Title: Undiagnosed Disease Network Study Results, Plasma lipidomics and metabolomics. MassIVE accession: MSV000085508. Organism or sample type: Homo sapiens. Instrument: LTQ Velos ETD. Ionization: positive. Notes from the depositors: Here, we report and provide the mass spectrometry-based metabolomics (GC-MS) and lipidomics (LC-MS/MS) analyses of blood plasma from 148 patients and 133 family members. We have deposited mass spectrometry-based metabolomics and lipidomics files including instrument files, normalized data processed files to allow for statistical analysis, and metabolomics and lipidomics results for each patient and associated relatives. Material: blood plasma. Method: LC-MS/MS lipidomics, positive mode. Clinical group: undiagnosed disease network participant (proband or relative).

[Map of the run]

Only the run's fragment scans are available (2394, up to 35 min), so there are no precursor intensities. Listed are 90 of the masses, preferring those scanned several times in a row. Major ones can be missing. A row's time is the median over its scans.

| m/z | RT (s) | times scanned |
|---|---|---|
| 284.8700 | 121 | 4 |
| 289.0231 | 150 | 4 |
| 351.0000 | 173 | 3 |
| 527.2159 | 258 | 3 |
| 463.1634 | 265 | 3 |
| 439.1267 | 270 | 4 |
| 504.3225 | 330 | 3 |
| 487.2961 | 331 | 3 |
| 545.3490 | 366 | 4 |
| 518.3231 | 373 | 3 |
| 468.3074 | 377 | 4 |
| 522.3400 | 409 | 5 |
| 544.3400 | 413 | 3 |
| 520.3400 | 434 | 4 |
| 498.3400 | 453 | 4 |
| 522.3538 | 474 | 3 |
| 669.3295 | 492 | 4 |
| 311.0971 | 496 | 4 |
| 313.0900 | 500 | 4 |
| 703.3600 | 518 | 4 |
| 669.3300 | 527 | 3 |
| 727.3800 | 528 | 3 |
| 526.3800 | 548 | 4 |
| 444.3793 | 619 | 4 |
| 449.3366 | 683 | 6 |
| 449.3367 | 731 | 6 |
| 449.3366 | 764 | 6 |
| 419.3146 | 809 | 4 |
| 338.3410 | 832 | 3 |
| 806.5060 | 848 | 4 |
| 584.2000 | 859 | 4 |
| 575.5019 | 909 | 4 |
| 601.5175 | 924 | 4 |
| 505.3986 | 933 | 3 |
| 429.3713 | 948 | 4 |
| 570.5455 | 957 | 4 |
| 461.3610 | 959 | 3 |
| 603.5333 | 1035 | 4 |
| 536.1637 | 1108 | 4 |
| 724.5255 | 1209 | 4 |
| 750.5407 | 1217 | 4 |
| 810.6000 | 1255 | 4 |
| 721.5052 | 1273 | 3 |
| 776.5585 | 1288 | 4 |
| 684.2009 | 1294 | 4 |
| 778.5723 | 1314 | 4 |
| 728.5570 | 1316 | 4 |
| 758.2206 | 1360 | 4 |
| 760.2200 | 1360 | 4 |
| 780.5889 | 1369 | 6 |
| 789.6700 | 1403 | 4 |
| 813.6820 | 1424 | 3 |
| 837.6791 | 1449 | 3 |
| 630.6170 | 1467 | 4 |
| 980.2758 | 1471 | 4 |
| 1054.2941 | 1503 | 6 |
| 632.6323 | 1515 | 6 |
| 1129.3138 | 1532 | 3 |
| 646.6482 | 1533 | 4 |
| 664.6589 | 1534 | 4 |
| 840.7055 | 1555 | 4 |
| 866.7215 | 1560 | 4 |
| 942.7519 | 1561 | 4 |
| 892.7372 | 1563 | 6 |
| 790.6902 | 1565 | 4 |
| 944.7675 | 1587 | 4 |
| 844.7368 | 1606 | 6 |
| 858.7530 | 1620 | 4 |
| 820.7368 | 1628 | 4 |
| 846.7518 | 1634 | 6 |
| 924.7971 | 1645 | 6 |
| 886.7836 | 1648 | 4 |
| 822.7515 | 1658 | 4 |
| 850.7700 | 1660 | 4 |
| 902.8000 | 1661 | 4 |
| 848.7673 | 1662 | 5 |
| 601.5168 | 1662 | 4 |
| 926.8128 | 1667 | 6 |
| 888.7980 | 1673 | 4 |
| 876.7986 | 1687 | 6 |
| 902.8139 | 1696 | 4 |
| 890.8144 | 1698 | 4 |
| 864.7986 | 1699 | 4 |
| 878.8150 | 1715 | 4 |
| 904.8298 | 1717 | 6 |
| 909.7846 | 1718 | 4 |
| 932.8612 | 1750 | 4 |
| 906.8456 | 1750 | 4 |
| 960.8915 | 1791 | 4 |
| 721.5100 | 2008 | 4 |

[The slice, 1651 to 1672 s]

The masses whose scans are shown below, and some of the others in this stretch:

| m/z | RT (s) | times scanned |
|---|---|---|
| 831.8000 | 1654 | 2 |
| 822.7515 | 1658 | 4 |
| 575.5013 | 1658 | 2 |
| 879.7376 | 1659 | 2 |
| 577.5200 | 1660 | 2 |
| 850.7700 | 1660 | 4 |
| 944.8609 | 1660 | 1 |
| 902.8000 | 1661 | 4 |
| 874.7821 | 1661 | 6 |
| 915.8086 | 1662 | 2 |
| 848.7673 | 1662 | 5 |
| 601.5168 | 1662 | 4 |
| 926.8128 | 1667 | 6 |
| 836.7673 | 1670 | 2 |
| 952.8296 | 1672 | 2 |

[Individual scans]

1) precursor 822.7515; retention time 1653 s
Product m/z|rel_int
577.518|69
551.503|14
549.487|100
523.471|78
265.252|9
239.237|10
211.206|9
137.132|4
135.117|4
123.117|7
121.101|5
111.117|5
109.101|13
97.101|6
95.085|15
triacylglycerol; TG 48:1; C51H96O6; [M+NH4]+.
Assigned peaks:
95.085 C7H11+
97.101 C7H13+
109.101 C8H13+
111.117 C8H15+
121.101 C9H13+
123.117 C9H15+
135.117 C10H15+
137.132 C10H17+
211.206 C14H27O+
239.237 C16H31O+
265.252 C18H33O+
523.471 C33H63O4+
549.487 C35H65O4+
551.503 C35H67O4+
577.518 C37H69O4+

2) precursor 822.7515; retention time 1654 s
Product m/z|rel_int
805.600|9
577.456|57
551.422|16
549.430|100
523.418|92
Ion formula probably C51H100NO6+. This scan alone may not settle the call. Much of the strong signal is not assigned to this ion.

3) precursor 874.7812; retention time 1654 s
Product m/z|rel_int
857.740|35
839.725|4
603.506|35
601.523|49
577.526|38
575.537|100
Ion formula probably C55H104NO6+. This scan alone may not settle the call.

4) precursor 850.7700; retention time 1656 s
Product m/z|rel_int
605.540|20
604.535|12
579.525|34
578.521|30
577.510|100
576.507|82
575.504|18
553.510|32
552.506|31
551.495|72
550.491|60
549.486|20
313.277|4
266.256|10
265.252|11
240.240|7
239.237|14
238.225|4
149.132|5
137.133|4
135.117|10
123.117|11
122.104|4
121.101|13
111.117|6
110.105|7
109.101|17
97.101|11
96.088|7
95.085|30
Ion formula probably C53H102NO6+. What was isolated is the M+2 isotope of that ion.

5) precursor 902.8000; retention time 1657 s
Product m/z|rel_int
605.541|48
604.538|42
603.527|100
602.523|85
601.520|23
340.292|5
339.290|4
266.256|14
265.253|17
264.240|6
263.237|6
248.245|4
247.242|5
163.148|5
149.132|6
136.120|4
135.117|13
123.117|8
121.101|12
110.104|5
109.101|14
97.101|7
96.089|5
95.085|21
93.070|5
Low-mass fragments fit 149.132 C11H17+, 135.117 C10H15+, 123.117 C9H15+, 121.101 C9H13+, 109.101 C8H13+, 97.101 C7H13+, 95.085 C7H11+, 93.070 C7H9+. Formula: undetermined. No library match.

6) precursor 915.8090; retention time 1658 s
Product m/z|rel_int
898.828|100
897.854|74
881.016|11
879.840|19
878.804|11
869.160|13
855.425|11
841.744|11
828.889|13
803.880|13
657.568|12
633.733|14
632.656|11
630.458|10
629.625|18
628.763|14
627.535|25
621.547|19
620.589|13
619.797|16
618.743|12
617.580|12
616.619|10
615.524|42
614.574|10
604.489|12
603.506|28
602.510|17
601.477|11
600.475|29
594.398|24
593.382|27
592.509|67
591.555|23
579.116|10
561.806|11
Ion formula probably C57H107N2O6+. Another ion of the same compound would help confirm this.

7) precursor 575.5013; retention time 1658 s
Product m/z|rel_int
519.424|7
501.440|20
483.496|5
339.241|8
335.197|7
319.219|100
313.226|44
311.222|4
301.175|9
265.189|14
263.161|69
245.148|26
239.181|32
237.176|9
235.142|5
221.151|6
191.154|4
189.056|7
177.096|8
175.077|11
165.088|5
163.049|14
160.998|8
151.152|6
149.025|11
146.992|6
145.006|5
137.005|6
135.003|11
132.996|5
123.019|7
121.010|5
Ion formula C37H67O4+; adduct and structure open. This scan alone may not settle the call. Much of the strong signal is not assigned to this ion.

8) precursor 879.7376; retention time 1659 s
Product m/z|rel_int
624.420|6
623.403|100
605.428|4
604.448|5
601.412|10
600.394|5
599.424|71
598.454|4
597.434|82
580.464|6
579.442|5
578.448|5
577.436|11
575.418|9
Ion formula C55H100NaO6+; adduct and structure open. This scan alone may not settle the call.

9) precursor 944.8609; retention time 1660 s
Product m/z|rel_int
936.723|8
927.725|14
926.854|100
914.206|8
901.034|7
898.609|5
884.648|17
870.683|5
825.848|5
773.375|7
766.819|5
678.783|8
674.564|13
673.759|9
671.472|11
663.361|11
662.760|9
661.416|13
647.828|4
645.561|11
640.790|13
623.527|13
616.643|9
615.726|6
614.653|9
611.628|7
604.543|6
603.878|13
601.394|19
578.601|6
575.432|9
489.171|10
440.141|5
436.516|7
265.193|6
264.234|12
Ion formula C60H114NO6+; adduct and structure open.

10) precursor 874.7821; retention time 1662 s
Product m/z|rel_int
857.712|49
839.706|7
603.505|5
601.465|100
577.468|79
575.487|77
Ion formula C55H104NO6+; adduct and structure open. This scan alone may not settle the call.

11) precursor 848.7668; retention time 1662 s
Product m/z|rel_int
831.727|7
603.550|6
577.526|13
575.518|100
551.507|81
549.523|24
Ion formula C53H102NO6+; adduct and structure open.

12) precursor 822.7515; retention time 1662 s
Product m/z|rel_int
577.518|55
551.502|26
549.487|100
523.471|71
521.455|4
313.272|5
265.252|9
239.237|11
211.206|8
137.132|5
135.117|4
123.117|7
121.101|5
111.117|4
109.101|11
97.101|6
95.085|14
Lipid: TG 48:1 (C51H96O6, [M+NH4]+).
Assigned peaks:
95.085 C7H11+
97.101 C7H13+
109.101 C8H13+
111.117 C8H15+
121.101 C9H13+
123.117 C9H15+
135.117 C10H15+
137.132 C10H17+
211.206 C14H27O+
239.237 C16H31O+
265.252 C18H33O+
313.272 C19H37O3+
521.455 C33H61O4+
523.471 C33H63O4+
549.487 C35H65O4+
551.502 C35H67O4+
577.518 C37H69O4+

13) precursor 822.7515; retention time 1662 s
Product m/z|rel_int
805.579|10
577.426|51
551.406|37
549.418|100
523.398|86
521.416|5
Ion formula C51H100NO6+; adduct and structure open. This scan alone may not settle the call. Much of the strong signal is not assigned to this ion.

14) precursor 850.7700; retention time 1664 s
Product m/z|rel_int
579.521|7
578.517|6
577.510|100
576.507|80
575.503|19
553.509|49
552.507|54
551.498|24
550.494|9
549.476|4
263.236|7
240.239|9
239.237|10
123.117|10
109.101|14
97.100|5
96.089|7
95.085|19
Ion formula C53H102NO6+; adduct and structure open. What was isolated is the M+2 isotope of that ion.

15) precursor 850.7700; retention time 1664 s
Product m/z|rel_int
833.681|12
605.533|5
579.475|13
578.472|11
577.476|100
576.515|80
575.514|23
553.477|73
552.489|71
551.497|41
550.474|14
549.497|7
Ion formula probably C53H102NO6+. What was isolated is the M+2 isotope of that ion.

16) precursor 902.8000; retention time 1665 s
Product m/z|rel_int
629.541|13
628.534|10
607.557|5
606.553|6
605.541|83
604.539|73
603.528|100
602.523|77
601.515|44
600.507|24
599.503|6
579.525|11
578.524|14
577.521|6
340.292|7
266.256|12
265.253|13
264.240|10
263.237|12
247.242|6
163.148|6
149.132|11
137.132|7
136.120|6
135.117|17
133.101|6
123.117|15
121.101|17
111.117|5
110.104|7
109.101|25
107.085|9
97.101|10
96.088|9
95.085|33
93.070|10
Low-mass fragments fit 163.148 C12H19+, 149.132 C11H17+, 137.132 C10H17+, 135.117 C10H15+, 133.101 C10H13+, 123.117 C9H15+, 121.101 C9H13+, 111.117 C8H15+, 109.101 C8H13+, 107.085 C8H11+, 97.101 C7H13+, 95.085 C7H11+, 93.070 C7H9+. Formula: undetermined. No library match.

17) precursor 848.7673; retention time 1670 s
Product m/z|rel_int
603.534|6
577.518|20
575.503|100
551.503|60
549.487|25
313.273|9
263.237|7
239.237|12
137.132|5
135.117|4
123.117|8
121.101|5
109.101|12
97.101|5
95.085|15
Level 3: TG 50:2 | C53H98O6 | [M+NH4]+.
Assigned peaks:
95.085 C7H11+
97.101 C7H13+
109.101 C8H13+
121.101 C9H13+
123.117 C9H15+
135.117 C10H15+
137.132 C10H17+
239.237 C16H31O+
263.237 C18H31O+
313.273 C19H37O3+
549.487 C35H65O4+
551.503 C35H67O4+
575.503 C37H67O4+
577.518 C37H69O4+
603.534 C39H71O4+

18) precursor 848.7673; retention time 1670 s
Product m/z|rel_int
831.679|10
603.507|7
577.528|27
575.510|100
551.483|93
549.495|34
Ion formula C53H102NO6+; adduct and structure open.

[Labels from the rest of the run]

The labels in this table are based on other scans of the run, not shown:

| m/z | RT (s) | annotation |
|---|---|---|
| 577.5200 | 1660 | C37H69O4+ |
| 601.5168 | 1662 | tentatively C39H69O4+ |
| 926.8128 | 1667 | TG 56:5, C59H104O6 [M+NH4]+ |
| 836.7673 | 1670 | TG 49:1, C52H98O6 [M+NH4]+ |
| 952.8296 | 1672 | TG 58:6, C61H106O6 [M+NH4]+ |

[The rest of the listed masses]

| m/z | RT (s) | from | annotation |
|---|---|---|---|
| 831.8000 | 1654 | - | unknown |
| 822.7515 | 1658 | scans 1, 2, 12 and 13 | TG 48:1, C51H96O6 [M+NH4]+ |
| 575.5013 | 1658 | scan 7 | probably C37H67O4+ (the spectrum may be mixed) |
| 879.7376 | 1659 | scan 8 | probably C55H100NaO6+ |
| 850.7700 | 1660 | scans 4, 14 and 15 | perhaps an isotope peak of C53H102NO6+ |
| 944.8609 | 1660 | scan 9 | probably C60H114NO6+ |
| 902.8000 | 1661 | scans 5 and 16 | unknown |
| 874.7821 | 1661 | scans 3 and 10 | tentatively C55H104NO6+ |
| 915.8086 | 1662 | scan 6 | tentatively C57H107N2O6+ |
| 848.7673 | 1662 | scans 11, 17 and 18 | TG 50:2, C53H98O6 [M+NH4]+ |